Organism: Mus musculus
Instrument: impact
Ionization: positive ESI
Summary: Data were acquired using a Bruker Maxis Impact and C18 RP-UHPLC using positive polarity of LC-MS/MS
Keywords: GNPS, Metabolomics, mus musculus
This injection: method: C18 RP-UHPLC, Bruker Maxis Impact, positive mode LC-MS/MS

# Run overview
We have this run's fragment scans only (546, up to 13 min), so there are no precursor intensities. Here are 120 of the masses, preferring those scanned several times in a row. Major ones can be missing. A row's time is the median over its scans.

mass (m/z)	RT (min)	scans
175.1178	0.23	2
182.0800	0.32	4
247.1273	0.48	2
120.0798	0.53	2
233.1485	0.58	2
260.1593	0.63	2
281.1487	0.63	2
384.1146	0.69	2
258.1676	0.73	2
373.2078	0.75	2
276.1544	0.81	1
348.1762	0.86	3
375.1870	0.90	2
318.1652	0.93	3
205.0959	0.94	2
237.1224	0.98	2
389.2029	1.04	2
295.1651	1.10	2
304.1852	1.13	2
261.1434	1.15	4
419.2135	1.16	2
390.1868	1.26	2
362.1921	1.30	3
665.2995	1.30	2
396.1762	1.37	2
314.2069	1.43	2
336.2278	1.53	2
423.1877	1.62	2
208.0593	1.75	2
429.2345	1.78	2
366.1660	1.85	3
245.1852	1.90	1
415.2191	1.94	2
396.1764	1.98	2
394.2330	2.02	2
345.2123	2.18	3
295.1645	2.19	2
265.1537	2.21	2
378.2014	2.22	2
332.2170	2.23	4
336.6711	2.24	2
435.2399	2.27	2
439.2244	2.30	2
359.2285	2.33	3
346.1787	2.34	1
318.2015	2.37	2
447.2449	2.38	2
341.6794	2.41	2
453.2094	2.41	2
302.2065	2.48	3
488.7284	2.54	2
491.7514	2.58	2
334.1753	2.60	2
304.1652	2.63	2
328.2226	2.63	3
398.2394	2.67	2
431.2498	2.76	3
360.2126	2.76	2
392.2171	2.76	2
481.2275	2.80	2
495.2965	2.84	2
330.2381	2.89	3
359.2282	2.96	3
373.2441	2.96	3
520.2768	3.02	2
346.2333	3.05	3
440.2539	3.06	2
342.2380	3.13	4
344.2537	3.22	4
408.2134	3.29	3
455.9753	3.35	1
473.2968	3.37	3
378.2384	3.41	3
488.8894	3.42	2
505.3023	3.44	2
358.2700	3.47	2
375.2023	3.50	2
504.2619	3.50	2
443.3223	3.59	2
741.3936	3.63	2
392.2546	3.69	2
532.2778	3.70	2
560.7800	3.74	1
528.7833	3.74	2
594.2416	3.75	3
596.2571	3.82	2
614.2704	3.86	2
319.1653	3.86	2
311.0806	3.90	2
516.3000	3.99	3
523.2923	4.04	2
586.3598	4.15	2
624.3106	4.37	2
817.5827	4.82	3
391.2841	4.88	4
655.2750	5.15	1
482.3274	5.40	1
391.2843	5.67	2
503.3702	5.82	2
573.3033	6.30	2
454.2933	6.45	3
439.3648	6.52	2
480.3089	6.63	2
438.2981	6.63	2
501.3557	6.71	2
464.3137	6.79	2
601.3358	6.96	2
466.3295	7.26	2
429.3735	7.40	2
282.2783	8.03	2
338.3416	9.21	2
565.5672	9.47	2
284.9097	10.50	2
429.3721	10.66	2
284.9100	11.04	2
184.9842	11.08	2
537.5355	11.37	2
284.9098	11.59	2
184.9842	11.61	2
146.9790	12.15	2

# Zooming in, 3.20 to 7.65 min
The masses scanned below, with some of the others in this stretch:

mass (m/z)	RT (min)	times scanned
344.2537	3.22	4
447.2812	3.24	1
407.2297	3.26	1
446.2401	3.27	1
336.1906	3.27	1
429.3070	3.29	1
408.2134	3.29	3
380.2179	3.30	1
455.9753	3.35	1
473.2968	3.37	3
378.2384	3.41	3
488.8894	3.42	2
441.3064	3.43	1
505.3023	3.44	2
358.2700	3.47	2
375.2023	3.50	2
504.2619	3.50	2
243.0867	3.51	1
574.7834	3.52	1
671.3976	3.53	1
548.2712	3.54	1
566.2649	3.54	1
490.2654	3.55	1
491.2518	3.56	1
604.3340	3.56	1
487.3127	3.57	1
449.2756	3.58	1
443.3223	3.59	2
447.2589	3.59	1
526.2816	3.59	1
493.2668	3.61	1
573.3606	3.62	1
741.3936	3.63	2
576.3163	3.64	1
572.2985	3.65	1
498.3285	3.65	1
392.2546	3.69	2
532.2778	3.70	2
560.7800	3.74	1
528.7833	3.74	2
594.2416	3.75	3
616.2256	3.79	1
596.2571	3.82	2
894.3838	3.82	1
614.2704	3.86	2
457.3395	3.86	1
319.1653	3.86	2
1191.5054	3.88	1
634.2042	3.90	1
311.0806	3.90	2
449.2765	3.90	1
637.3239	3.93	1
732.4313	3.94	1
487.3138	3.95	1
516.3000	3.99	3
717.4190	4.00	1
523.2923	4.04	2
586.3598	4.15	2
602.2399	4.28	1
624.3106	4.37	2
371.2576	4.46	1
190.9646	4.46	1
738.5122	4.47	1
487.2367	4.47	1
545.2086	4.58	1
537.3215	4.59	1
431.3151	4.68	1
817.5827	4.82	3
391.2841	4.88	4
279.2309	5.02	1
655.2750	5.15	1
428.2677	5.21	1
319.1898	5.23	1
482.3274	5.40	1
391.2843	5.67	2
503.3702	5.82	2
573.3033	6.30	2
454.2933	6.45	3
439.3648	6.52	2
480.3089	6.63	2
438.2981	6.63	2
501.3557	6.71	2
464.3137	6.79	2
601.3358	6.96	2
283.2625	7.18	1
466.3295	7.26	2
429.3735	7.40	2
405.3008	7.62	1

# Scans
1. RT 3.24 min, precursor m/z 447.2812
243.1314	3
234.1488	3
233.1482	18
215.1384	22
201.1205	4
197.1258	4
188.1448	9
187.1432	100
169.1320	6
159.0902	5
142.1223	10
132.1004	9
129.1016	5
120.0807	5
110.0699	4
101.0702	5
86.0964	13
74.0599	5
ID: C20H39N4O7+; most likely C20H38N4O7 as [M+H]+. No structure assigned. Confidence 0.96.
Fragment ions: m/z 74.0599 C3H8NO+; m/z 86.0964 C5H12N+; m/z 101.0702 C4H9N2O+; m/z 129.1016 C6H13N2O+; m/z 132.1004 C6H14NO2+; m/z 142.1223 C8H16NO+; m/z 159.0902 C10H11N2+; m/z 169.1320 C9H17N2O+; m/z 187.1432 C9H19N2O2+; m/z 215.1384 C10H19N2O3+; m/z 233.1482 C10H21N2O4+

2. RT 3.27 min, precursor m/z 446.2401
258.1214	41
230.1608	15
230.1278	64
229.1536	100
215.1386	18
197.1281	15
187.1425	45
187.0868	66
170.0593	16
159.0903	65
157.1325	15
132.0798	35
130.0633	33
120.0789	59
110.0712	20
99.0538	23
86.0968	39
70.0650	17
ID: C22H32N5O5+; most likely C22H31N5O5 as [M+H]+. No structure assigned. Confidence 0.96.
Possible structures for C22H31N5O5 [M+H]+ (probability): CC(N)C(=O)NC(Cc1c[nH]c2ccccc12)C(=O)NC(C)C(=O)NC(C(=O)O)C(C)C (in silico), p=0.21; other, p=0.79
Fragment ions: m/z 70.0650 C4H8N+; m/z 86.0968 C5H12N+; m/z 99.0538 C4H7N2O+; m/z 110.0712 C5H8N3+; m/z 130.0633 C9H8N+; m/z 132.0798 C9H10N+; m/z 157.1325 C8H17N2O+; m/z 159.0903 C10H11N2+; m/z 170.0593 C11H8NO+; m/z 187.1425 C9H19N2O2+; m/z 197.1281 C10H17N2O2+; m/z 215.1386 C10H19N2O3+; m/z 229.1536 C11H21N2O3+; m/z 230.1278 C13H16N3O+; m/z 258.1214 C14H16N3O2+ loss of C8H16N2O3

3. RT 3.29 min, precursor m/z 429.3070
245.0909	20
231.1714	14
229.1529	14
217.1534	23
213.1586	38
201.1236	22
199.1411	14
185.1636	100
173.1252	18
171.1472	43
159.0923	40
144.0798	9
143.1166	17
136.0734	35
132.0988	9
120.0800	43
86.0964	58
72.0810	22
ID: C21H41N4O5+; most likely C21H40N4O5 as [M+H]+. No structure assigned. Confidence 0.95.
Fragment ions: m/z 72.0810 C4H10N+; m/z 86.0964 C5H12N+; m/z 136.0734 C6H8N4+•; m/z 143.1166 C7H15N2O+; m/z 144.0798 C10H10N+; m/z 171.1472 C9H19N2O+; m/z 185.1636 C10H21N2O+; m/z 201.1236 C12H15N3+•; m/z 213.1586 C11H21N2O2+; m/z 217.1534 C10H21N2O3+; m/z 229.1529 C11H21N2O3+

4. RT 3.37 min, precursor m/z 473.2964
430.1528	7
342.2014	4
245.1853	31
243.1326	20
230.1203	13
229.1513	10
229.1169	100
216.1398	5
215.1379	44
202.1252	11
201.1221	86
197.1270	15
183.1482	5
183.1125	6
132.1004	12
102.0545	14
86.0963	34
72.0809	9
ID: C22H41N4O7+; most likely C22H40N4O7 as [M+H]+. No structure assigned. Confidence 0.96.
Fragment ions: m/z 72.0809 C4H10N+; m/z 86.0963 C5H12N+; m/z 102.0545 C4H8NO2+; m/z 132.1004 C6H14NO2+; m/z 183.1125 C9H15N2O2+; m/z 183.1482 C10H19N2O+; m/z 197.1270 C10H17N2O2+; m/z 201.1221 C9H17N2O3+; m/z 215.1379 C10H19N2O3+; m/z 229.1169 C10H17N2O4+; m/z 243.1326 C11H19N2O4+; m/z 245.1853 C12H25N2O3+

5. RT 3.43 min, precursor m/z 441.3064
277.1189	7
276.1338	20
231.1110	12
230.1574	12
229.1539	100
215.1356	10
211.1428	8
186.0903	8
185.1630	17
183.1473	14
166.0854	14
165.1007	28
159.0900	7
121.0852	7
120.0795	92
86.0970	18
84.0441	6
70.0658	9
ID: C22H41N4O5+; most likely C22H40N4O5 as [M+H]+. No structure assigned. Confidence 0.94.
Fragment ions: m/z 84.0441 C4H6NO+; m/z 159.0900 C10H11N2+; m/z 165.1007 C9H13N2O+; m/z 166.0854 C9H12NO2+; m/z 183.1473 C10H19N2O+; m/z 185.1630 C10H21N2O+; m/z 186.0903 C12H12NO+; m/z 211.1428 C11H19N2O2+; m/z 229.1539 C11H21N2O3+; m/z 231.1110 C13H15N2O2+

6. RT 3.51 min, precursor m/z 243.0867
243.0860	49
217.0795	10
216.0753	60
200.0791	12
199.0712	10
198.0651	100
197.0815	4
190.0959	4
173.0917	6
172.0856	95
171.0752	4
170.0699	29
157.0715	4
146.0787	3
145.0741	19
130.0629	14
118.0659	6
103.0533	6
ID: Level 2: lumichrome | C12H10N4O2 | [M+H]+ | Cc1cc2nc3[nH]c(=O)[nH]c(=O)c3nc2cc1C.
Fragment ions: m/z 103.0533 C8H7+ loss of C4H4N4O2; m/z 145.0741 C9H9N2+ loss of C3H2N2O2; m/z 170.0699 C10H8N3+ loss of C2H3NO2; m/z 172.0856 C10H10N3+ loss of C2HNO2; m/z 197.0815 C11H9N4+ loss of CH2O2; m/z 198.0651 C11H8N3O+ loss of CH3NO; m/z 200.0791 C11H10N3O+ loss of HNCO; m/z 216.0753 C11H10N3O2+ loss of HCN; m/z 243.0860 C12H11N4O2+ precursor

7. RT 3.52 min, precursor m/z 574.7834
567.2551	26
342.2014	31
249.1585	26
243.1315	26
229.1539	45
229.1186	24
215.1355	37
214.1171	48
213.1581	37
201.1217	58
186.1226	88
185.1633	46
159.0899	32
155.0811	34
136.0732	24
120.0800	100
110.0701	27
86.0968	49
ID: Small ions: 159.0899 C10H11N2+, 110.0701 C5H8N3+, 86.0968 C5H12N+. Commonly read as 159.0899 (tryptophan immonium), 110.0701 (histidine immonium), 86.0968 (leucine or isoleucine immonium), though other structures fit. No formula scored well. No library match.

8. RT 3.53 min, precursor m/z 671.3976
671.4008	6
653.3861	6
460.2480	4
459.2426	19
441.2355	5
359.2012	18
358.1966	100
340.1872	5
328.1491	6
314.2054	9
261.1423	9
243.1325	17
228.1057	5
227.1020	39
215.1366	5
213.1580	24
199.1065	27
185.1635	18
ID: C31H55N6O10+; most likely C31H54N6O10 as [M+H]+. No structure assigned. Confidence 0.94.
Fragment ions: m/z 185.1635 C10H21N2O+; m/z 199.1065 C9H15N2O3+; m/z 213.1580 C11H21N2O2+; m/z 215.1366 C10H19N2O3+; m/z 314.2054 C15H28N3O4+; m/z 328.1491 C14H22N3O6+; m/z 340.1872 C21H26NO3+; m/z 459.2426 C20H35N4O8+; m/z 653.3861 C31H53N6O9+ loss of H2O; m/z 671.4008 C31H55N6O10+ precursor

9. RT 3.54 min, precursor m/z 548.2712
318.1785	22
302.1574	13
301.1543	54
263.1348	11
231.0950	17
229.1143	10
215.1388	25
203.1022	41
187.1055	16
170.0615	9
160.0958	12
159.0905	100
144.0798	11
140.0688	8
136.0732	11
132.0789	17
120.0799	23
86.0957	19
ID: C26H38N5O8+; most likely C26H37N5O8 as [M+H]+. No structure assigned. Confidence 0.96.
Fragment ions: m/z 86.0957 C5H12N+; m/z 132.0789 C9H10N+; m/z 140.0688 C7H10NO2+; m/z 144.0798 C10H10N+; m/z 159.0905 C10H11N2+; m/z 187.1055 C8H15N2O3+; m/z 203.1022 C8H15N2O4+; m/z 215.1388 C10H19N2O3+; m/z 231.0950 C9H15N2O5+; m/z 301.1543 C17H21N2O3+; m/z 318.1785 C17H24N3O3+

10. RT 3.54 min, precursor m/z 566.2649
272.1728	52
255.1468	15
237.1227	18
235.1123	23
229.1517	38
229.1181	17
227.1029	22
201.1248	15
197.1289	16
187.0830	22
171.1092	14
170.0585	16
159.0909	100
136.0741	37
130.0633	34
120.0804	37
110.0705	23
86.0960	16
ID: Small ions: 86.0960 C5H12N+. Commonly read as 86.0960 (leucine or isoleucine immonium), though other structures fit. No formula scored well. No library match.

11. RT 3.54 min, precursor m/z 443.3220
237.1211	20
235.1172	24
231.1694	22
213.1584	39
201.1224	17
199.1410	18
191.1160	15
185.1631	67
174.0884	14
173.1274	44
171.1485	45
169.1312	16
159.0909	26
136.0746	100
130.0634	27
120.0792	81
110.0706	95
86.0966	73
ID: Ion formula probably C22H43N4O5+. Confidence 0.69.
Fragment ions: m/z 86.0966 C5H12N+; m/z 110.0706 C5H8N3+; m/z 130.0634 C9H8N+; m/z 136.0746 C8H10NO+; m/z 159.0909 C10H11N2+; m/z 169.1312 C9H17N2O+; m/z 171.1485 C9H19N2O+; m/z 173.1274 C8H17N2O2+; m/z 185.1631 C10H21N2O+; m/z 191.1160 C11H15N2O+; m/z 201.1224 C9H17N2O3+; m/z 213.1584 C11H21N2O2+; m/z 231.1694 C11H23N2O3+; m/z 235.1172 C11H15N4O2+; m/z 237.1211 C12H17N2O3+

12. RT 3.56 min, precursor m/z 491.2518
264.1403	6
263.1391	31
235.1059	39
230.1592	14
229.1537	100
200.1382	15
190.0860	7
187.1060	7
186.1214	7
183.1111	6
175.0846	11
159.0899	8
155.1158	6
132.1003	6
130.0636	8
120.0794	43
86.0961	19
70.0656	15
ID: C24H35N4O7+; most likely C24H34N4O7 as [M+H]+. No structure assigned. Confidence 0.86.
Possible structures for C24H34N4O7 [M+H]+ (probability): CCC(C)C(NC(=O)C1CCCN1C(=O)C(Cc1ccccc1)NC(=O)C(N)CC(=O)O)C(=O)O (in silico), p=0.15; CC(C)CC(NC(=O)C1CCCN1C(=O)C(Cc1ccccc1)NC(=O)C(N)CC(=O)O)C(=O)O (in silico), p=0.06; other, p=0.79
Fragment ions: m/z 70.0656 C4H8N+; m/z 86.0961 C5H12N+; m/z 130.0636 C9H8N+; m/z 132.1003 C6H14NO2+; m/z 155.1158 C8H15N2O+; m/z 159.0899 C10H11N2+; m/z 175.0846 C10H11N2O+; m/z 183.1111 C9H15N2O2+; m/z 186.1214 C8H16N3O2+; m/z 187.1060 C8H15N2O3+; m/z 190.0860 C11H12NO2+; m/z 200.1382 C9H18N3O2+; m/z 229.1537 C11H21N2O3+; m/z 235.1059 C12H15N2O3+; m/z 263.1391 C17H17N3+•

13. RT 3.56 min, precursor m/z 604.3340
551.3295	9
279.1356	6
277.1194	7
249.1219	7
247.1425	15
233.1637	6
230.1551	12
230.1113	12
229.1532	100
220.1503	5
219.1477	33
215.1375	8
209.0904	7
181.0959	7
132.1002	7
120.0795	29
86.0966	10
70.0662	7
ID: C30H46N5O8+; most likely C30H45N5O8 as [M+H]+. No structure assigned. Confidence 0.96. Class: Polypeptides.
Possible structures for C30H45N5O8 [M+H]+ (probability): CC(C)CC(NC(=O)C1CCCN1C(=O)C(CCC(=O)O)NC(=O)C(Cc1ccccc1)NC(=O)C(N)C(C)C)C(=O)O (in silico), p=0.04; CCC(C)C(NC(=O)C1CCCN1C(=O)C(CCC(=O)O)NC(=O)C(Cc1ccccc1)NC(=O)C(N)C(C)C)C(=O)O (in silico), p=0.04; CCC(C)C(NC(=O)C1CCCN1C(=O)C(CCC(=O)O)NC(=O)C(NC(=O)C(N)Cc1ccccc1)C(C)C)C(=O)O (in silico), p=0.03; other, p=0.89
Fragment ions: m/z 86.0966 C5H12N+; m/z 132.1002 C6H14NO2+; m/z 181.0959 C9H13N2O2+; m/z 209.0904 C10H13N2O3+; m/z 215.1375 C10H19N2O3+; m/z 219.1477 C13H19N2O+; m/z 229.1532 C11H21N2O3+; m/z 230.1113 C9H16N3O4+; m/z 233.1637 C14H21N2O+; m/z 247.1425 C14H19N2O2+; m/z 249.1219 C13H17N2O3+; m/z 277.1194 C19H17O2+; m/z 279.1356 C19H19O2+

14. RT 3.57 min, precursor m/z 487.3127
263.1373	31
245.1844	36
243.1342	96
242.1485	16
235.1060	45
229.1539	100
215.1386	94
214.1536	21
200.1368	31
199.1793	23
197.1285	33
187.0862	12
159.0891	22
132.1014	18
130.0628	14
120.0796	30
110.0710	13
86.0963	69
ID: C23H43N4O7+; most likely C23H42N4O7 as [M+H]+. No structure assigned. Confidence 0.89.
Fragment ions: m/z 86.0963 C5H12N+; m/z 110.0710 C5H8N3+; m/z 132.1014 C6H14NO2+; m/z 187.0862 C11H11N2O+; m/z 197.1285 C10H17N2O2+; m/z 199.1793 C11H23N2O+; m/z 200.1368 C9H18N3O2+; m/z 214.1536 C10H20N3O2+; m/z 215.1386 C10H19N2O3+; m/z 229.1539 C11H21N2O3+; m/z 235.1060 C12H15N2O3+; m/z 242.1485 C11H20N3O3+; m/z 243.1342 C14H17N3O+•; m/z 245.1844 C12H25N2O3+; m/z 263.1373 C14H19N2O3+

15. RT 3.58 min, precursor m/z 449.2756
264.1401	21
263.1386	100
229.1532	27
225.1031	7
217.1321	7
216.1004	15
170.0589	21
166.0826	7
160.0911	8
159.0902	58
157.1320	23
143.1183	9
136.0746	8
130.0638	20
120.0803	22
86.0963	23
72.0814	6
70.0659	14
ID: C23H37N4O5+; most likely C23H36N4O5 as [M+H]+. No structure assigned. A better scan would help confirm this. Confidence 0.85.
Fragment ions: m/z 72.0814 C4H10N+; m/z 86.0963 C5H12N+; m/z 130.0638 C9H8N+; m/z 136.0746 C8H10NO+; m/z 157.1320 C8H17N2O+; m/z 159.0902 C10H11N2+; m/z 170.0589 C11H8NO+; m/z 216.1004 C13H14NO2+; m/z 217.1321 C13H17N2O+; m/z 229.1532 C11H21N2O3+; m/z 263.1386 C14H19N2O3+ loss of C9H18N2O2

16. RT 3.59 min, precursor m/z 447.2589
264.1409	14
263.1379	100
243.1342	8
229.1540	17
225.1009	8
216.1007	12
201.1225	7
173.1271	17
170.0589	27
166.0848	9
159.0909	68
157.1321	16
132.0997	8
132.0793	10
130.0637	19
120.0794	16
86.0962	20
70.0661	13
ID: Ion formula probably C23H35N4O5+. Confidence 0.71.
Fragment ions: m/z 86.0962 C5H12N+; m/z 130.0637 C9H8N+; m/z 132.0793 C9H10N+; m/z 157.1321 C8H17N2O+; m/z 159.0909 C10H11N2+; m/z 166.0848 C9H12NO2+; m/z 170.0589 C11H8NO+; m/z 173.1271 C8H17N2O2+; m/z 201.1225 C9H17N2O3+; m/z 216.1007 C13H14NO2+; m/z 225.1009 C14H13N2O+; m/z 229.1540 C11H21N2O3+; m/z 263.1379 C14H19N2O3+ loss of C9H16N2O2

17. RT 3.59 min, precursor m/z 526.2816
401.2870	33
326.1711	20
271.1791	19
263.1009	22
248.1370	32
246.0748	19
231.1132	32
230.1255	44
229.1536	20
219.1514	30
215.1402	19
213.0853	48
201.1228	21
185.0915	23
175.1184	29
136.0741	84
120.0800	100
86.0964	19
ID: Small ions: 86.0964 C5H12N+. Commonly read as 86.0964 (leucine or isoleucine immonium), though other structures fit. No formula scored well. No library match.

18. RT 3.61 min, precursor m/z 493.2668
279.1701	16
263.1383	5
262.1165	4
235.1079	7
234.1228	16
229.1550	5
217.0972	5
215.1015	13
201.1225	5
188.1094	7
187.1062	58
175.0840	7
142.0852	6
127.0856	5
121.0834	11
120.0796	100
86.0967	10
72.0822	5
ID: C24H37N4O7+; most likely C24H36N4O7 as [M+H]+. No structure assigned. Confidence 0.97. Class: Polypeptides.
Possible structures for C24H36N4O7 [M+H]+ (probability): CC(C)CC(NC(=O)C(Cc1ccccc1)NC(=O)C(NC(=O)C(N)CC(=O)O)C(C)C)C(=O)O (in silico), p=0.07; CCC(C)C(NC(=O)C(Cc1ccccc1)NC(=O)C(NC(=O)C(N)CC(=O)O)C(C)C)C(=O)O (in silico), p=0.03; other, p=0.90
Fragment ions: m/z 86.0967 C5H12N+; m/z 127.0856 C6H11N2O+; m/z 142.0852 C7H12NO2+; m/z 187.1062 C8H15N2O3+; m/z 201.1225 C9H17N2O3+; m/z 215.1015 C9H15N2O4+; m/z 234.1228 C12H16N3O2+; m/z 262.1165 C13H16N3O3+; m/z 263.1383 C14H19N2O3+; m/z 279.1701 C15H23N2O3+

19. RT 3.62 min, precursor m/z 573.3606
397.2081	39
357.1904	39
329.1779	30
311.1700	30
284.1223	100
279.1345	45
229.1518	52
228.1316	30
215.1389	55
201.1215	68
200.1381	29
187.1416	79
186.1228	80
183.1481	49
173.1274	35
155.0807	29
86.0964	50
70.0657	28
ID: Small ions: 86.0964 C5H12N+, 70.0657 C4H8N+. Commonly read as 86.0964 (leucine or isoleucine immonium), 70.0657 (proline immonium), though other structures fit. No formula scored well. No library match.

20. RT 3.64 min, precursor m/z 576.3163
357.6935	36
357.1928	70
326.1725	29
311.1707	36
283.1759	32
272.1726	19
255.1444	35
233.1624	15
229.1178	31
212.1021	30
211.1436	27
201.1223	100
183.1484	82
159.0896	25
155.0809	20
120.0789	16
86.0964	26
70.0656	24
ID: Small ions: 86.0964 C5H12N+, 70.0656 C4H8N+. Commonly read as 86.0964 (leucine or isoleucine immonium), 70.0656 (proline immonium), though other structures fit. No formula scored well. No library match.

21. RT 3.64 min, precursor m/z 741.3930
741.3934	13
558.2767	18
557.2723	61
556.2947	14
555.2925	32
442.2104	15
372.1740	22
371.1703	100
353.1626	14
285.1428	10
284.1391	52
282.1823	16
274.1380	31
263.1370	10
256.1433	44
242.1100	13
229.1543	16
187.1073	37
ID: C36H53N8O9+; most likely C36H52N8O9 as [M+H]+. No structure assigned. Confidence 0.95. Class: Polypeptides.
Possible structures for C36H52N8O9 [M+H]+ (probability): CCC(C)C(NC(=O)C(C)N)C(=O)N1CCCC1C(=O)NC(Cc1c[nH]c2ccccc12)C(=O)NC(CO)C(=O)N1CCCC1C(=O)NC(C)C(=O)O (in silico), p=0.12; other, p=0.88
Fragment ions: m/z 187.1073 C8H15N2O3+; m/z 229.1543 C11H21N2O3+; m/z 256.1433 C15H18N3O+; m/z 263.1370 C14H19N2O3+; m/z 282.1823 C19H24NO+; m/z 442.2104 C27H28N3O3+; m/z 741.3934 C36H53N8O9+ precursor

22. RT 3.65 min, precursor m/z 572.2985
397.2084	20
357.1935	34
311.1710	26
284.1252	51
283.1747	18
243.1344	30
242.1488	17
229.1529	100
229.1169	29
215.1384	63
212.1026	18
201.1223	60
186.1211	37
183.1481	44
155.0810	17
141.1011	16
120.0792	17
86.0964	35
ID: Small ions: 86.0964 C5H12N+. Commonly read as 86.0964 (leucine or isoleucine immonium), though other structures fit. No formula scored well. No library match.

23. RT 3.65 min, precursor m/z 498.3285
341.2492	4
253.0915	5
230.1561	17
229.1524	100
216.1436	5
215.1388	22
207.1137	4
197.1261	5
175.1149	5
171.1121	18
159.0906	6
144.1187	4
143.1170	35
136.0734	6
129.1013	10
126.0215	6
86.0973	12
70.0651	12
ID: C24H44N5O6+; most likely C24H43N5O6 as [M+H]+. No structure assigned. Confidence 0.88.
Fragment ions: m/z 70.0651 C4H8N+; m/z 129.1013 C6H13N2O+; m/z 143.1170 C7H15N2O+; m/z 159.0906 C10H11N2+; m/z 171.1121 C8H15N2O2+; m/z 197.1261 C10H17N2O2+; m/z 215.1388 C10H19N2O3+; m/z 229.1524 C11H21N2O3+; m/z 253.0915 C10H13N4O4+

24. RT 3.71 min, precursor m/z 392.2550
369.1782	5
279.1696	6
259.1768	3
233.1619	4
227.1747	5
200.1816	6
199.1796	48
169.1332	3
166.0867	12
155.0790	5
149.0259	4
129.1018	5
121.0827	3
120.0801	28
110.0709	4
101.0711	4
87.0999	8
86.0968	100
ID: C21H34N3O4+; most likely C21H33N3O4 as [M+H]+. No structure assigned. Confidence 0.96. Class: Polypeptides.
Possible structures for C21H33N3O4 [M+H]+ (probability): Leu-Leu-Phe, CC(C)CC(N)C(=O)NC(CC(C)C)C(=O)NC(Cc1ccccc1)C(=O)O, p=0.14; Ile-Leu-Phe, CCC(C)C(N)C(=O)NC(CC(C)C)C(=O)NC(Cc1ccccc1)C(=O)O, p=0.05; Ile-Ile-Phe, CCC(C)C(N)C(=O)NC(C(=O)NC(Cc1ccccc1)C(=O)O)C(C)CC, p=0.04; Leu-Ile-Phe, CCC(C)C(NC(=O)C(N)CC(C)C)C(=O)NC(Cc1ccccc1)C(=O)O, p=0.03; other, p=0.74
Fragment ions: m/z 86.0968 C5H12N+; m/z 129.1018 C6H13N2O+; m/z 199.1796 C11H23N2O+ loss of C10H11NO3; m/z 227.1747 C12H23N2O2+ loss of C9H11NO2; m/z 233.1619 C14H21N2O+ loss of C7H13NO3; m/z 279.1696 C15H23N2O3+ loss of C6H11NO

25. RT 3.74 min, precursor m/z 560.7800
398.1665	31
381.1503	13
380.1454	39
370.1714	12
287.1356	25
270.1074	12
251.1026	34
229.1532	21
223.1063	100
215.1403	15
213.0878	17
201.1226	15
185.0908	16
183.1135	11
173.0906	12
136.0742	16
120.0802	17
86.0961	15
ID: Small ions: 173.0906 C7H13N2O3+, 86.0961 C5H12N+. Commonly read as 86.0961 (leucine or isoleucine immonium), though other structures fit. No formula scored well. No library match.

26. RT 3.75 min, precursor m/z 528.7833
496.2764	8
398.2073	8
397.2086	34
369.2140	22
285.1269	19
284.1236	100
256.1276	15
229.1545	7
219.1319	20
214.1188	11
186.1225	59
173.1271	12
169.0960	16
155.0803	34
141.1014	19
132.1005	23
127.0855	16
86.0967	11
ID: Small ions: 86.0967 C5H12N+. No formula scored well. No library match.

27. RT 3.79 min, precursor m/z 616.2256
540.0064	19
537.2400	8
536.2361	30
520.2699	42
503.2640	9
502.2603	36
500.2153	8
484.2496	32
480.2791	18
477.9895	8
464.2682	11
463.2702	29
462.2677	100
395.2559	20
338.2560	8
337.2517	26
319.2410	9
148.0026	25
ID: Ion formula probably C26H43NNaO10S2+. A better scan would help confirm this. Confidence 0.69.
Fragment ions: m/z 462.2677 C22H40NO9+ loss of C4H3NaOS2; m/z 464.2682 C24H41NaO7+•; m/z 480.2791 C22H42NO10+ loss of C4HNaS2; m/z 520.2699 C26H43NNaO6S+ loss of O4S; m/z 536.2361 C26H41NaO8S+•

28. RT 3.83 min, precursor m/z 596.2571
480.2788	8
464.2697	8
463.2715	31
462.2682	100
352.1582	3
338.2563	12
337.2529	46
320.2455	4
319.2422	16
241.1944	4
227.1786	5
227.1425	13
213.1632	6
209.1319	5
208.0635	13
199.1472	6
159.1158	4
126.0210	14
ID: Tentatively 3-Sulfocholyltaurine, CC(CCC(=O)NCCS(=O)(=O)O)C1CCC2C3C(O)CC4CC(OS(=O)(=O)O)CCC4(C)C3CC(O)C12C or a related isomer (C26H45NO10S2, [M+H]+). Confidence 0.53. Class: Steroids and steroid derivatives.
Possible structures for C26H45NO10S2 [M+H]+ (probability): 3-Sulfocholyltaurine, CC(CCC(=O)NCCS(=O)(=O)O)C1CCC2C3C(O)CC4CC(OS(=O)(=O)O)CCC4(C)C3CC(O)C12C, p=0.40; CC(CCC(=O)NCCS(=O)(=O)O)C1CCC2C3C(OS(=O)(=O)O)CC4CC(O)CCC4(C)C3CC(O)C12C, p=0.13; CC(CCC(=O)NCCS(=O)(=O)O)C1CCC2C3C(OS(=O)(=O)O)C(O)C4CC(O)CCC4(C)C3CCC12C, p=0.06; other, p=0.41
Fragment ions: m/z 126.0210 C2H8NO3S+; m/z 199.1472 C15H19+; m/z 208.0635 C7H14NO4S+; m/z 209.1319 C16H17+; m/z 213.1632 C16H21+; m/z 227.1425 C16H19O+; m/z 227.1786 C17H23+; m/z 319.2422 C21H35S+; m/z 337.2529 C21H37OS+

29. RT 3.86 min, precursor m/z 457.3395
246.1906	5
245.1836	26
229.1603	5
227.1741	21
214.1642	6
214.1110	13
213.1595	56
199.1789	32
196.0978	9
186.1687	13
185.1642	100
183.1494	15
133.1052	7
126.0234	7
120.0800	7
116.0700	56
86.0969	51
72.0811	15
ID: Composition C23H45N4O5+; not identified further. Confidence 1.00.
Fragment ions: m/z 72.0811 C4H10N+; m/z 86.0969 C5H12N+; m/z 116.0700 C5H10NO2+; m/z 185.1642 C10H21N2O+; m/z 199.1789 C11H23N2O+; m/z 213.1595 C11H21N2O2+; m/z 227.1741 C12H23N2O2+; m/z 245.1836 C12H25N2O3+

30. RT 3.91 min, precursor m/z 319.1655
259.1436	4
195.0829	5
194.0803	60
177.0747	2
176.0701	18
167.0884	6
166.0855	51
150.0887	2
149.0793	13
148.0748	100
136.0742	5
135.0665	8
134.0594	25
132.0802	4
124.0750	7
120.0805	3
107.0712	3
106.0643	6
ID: Composition C17H23N2O4+; not identified further. Confidence 0.99.
Fragment ions: m/z 106.0643 C7H8N+; m/z 124.0750 C7H10NO+ loss of C10H13NO3; m/z 132.0802 C9H10N+ loss of C8H13NO4; m/z 134.0594 C8H8NO+ loss of C9H15NO3; m/z 136.0742 C8H10NO+ loss of C9H13NO3; m/z 148.0748 C9H10NO+ loss of C8H13NO3; m/z 166.0855 C9H12NO2+ loss of C8H11NO2; m/z 176.0701 C10H10NO2+ loss of C7H13NO2; m/z 194.0803 C10H12NO3+ loss of C7H11NO

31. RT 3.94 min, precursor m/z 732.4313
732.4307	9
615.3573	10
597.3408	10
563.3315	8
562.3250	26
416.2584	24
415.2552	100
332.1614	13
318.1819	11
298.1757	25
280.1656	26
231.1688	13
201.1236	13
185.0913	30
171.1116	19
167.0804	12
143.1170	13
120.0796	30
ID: C36H58N7O9+; most likely C36H57N7O9 as [M+H]+. No structure assigned. Confidence 0.92.
Fragment ions: m/z 143.1170 C7H15N2O+; m/z 167.0804 C8H11N2O2+; m/z 171.1116 C8H15N2O2+; m/z 185.0913 C8H13N2O3+; m/z 201.1236 C12H15N3+•; m/z 231.1688 C11H23N2O3+; m/z 318.1819 C22H24NO+; m/z 562.3250 C33H44N3O5+; m/z 732.4307 C36H58N7O9+ precursor

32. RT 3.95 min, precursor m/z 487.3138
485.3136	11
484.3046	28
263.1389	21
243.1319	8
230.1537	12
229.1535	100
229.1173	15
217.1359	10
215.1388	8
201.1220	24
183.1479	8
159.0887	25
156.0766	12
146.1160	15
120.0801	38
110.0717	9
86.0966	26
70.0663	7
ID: Small ions: 86.0966 C5H12N+. Commonly read as 86.0966 (leucine or isoleucine immonium), though other structures fit. No formula scored well. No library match.

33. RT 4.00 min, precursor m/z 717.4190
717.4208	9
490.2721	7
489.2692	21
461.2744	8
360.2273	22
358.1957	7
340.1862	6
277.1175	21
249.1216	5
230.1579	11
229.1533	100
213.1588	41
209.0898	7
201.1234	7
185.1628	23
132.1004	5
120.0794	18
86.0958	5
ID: C36H57N6O9+; most likely C36H56N6O9 as [M+H]+. No structure assigned. Confidence 0.99.
Fragment ions: m/z 86.0958 C5H12N+; m/z 132.1004 C6H14NO2+; m/z 185.1628 C10H21N2O+; m/z 201.1234 C9H17N2O3+; m/z 209.0898 C10H13N2O3+; m/z 213.1588 C11H21N2O2+; m/z 229.1533 C11H21N2O3+; m/z 249.1216 C13H17N2O3+; m/z 358.1957 C16H28N3O6+; m/z 489.2692 C25H37N4O6+; m/z 717.4208 C36H57N6O9+ precursor

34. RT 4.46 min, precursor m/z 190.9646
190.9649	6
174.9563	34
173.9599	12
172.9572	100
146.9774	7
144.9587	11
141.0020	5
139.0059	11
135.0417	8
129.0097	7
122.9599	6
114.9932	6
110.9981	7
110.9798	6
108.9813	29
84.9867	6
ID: Ion formula probably C7H5Cl2O2+. This spectrum alone may not be enough to confirm it.

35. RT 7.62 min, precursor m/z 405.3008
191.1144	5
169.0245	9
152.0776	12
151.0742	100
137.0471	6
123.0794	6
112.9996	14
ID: C25H41O4+; most likely C25H40O4 as [M+H]+. No structure assigned. A better scan would help confirm this. Confidence 0.74.
Possible structures for C25H40O4 [M+H]+ (probability): 11'-Carboxy-gamma-chromanol, Cc1c(O)cc2c(c1C)OC(C)(CCCC(C)CCCC(C)CCC(=O)O)CC2, p=0.33; other, p=0.67
Fragment ions: m/z 123.0794 C8H11O+; m/z 151.0742 C9H11O2+

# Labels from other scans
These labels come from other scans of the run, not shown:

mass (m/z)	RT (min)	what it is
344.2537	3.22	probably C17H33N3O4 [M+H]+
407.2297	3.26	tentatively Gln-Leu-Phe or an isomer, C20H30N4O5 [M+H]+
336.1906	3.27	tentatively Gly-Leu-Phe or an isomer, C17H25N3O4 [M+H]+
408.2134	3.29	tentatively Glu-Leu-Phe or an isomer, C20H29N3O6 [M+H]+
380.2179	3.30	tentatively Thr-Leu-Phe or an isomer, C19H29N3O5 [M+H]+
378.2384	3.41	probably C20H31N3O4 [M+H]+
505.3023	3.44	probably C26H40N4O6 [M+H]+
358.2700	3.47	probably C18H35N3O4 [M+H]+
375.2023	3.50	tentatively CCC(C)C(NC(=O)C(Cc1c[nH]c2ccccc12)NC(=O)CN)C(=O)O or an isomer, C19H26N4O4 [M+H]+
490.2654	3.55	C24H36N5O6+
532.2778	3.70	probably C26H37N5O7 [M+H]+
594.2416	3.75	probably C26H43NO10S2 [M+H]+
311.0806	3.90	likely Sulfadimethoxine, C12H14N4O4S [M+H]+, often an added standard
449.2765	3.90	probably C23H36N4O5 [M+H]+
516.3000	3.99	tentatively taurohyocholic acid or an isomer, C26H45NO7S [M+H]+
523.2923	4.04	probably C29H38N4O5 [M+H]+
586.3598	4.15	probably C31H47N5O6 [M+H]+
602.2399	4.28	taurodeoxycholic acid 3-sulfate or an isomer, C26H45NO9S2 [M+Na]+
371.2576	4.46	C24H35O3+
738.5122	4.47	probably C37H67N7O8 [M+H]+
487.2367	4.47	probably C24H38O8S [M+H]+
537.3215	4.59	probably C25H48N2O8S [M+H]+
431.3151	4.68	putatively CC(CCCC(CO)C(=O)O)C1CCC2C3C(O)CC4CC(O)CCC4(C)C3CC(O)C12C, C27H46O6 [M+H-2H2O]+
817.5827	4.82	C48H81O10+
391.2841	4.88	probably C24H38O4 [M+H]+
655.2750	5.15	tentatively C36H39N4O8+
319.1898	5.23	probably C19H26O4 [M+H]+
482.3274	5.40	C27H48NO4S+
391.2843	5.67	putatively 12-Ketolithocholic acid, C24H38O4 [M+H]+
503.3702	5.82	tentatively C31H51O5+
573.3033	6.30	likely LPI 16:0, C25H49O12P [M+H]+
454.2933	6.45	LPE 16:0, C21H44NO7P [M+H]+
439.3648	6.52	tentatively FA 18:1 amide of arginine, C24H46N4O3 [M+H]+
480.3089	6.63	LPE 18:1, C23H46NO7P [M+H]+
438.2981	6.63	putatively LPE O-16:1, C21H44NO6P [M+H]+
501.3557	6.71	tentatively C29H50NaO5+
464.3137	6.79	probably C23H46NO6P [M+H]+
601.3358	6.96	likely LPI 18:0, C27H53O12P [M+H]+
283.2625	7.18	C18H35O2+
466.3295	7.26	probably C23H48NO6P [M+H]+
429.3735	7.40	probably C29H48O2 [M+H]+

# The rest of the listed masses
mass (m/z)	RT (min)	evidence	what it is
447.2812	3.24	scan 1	probably C20H38N4O7 [M+H]+
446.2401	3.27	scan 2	probably C22H31N5O5 [M+H]+
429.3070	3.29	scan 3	probably C21H40N4O5 [M+H]+
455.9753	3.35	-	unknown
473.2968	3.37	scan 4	probably C22H40N4O7 [M+H]+
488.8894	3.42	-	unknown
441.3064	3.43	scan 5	probably C22H40N4O5 [M+H]+
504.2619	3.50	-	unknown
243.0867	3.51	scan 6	putatively lumichrome, C12H10N4O2 [M+H]+
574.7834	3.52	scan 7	unknown
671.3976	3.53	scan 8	probably C31H54N6O10 [M+H]+
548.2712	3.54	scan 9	probably C26H37N5O8 [M+H]+
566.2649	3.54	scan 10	unknown
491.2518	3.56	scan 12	probably C24H34N4O7 [M+H]+
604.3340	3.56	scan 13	probably C30H45N5O8 [M+H]+
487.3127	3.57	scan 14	probably C23H42N4O7 [M+H]+
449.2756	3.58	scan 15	probably C23H36N4O5 [M+H]+
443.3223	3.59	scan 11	tentatively C22H43N4O5+
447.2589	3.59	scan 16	tentatively C23H35N4O5+
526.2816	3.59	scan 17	unknown
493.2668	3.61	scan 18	probably C24H36N4O7 [M+H]+
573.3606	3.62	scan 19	unknown
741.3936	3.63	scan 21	probably C36H52N8O9 [M+H]+
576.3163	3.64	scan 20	unknown
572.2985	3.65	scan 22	unknown
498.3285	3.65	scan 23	probably C24H43N5O6 [M+H]+
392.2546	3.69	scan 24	probably C21H33N3O4 [M+H]+
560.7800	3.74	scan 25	unknown
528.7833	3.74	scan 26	unknown
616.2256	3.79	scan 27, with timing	probably [M+Na]+ of the molecule that gives 594.2416 (C26H43NO10S2)
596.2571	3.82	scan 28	tentatively 3-Sulfocholyltaurine or an isomer, C26H45NO10S2 [M+H]+
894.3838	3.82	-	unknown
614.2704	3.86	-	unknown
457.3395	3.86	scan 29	C23H45N4O5+
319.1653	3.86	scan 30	C17H23N2O4+
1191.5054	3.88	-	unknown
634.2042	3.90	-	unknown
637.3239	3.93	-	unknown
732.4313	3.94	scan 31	probably C36H57N7O9 [M+H]+
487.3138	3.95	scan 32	unknown
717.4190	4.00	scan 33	probably C36H56N6O9 [M+H]+
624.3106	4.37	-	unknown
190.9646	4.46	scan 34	tentatively C7H5Cl2O2+
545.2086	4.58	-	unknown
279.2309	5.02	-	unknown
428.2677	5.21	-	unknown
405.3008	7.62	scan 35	probably C25H40O4 [M+H]+

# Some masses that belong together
- At 3.75 min, 2 masses probably come from one molecule, C26H43NO10S2: 594.2416 [M+H]+ and 616.2256 [M+Na]+.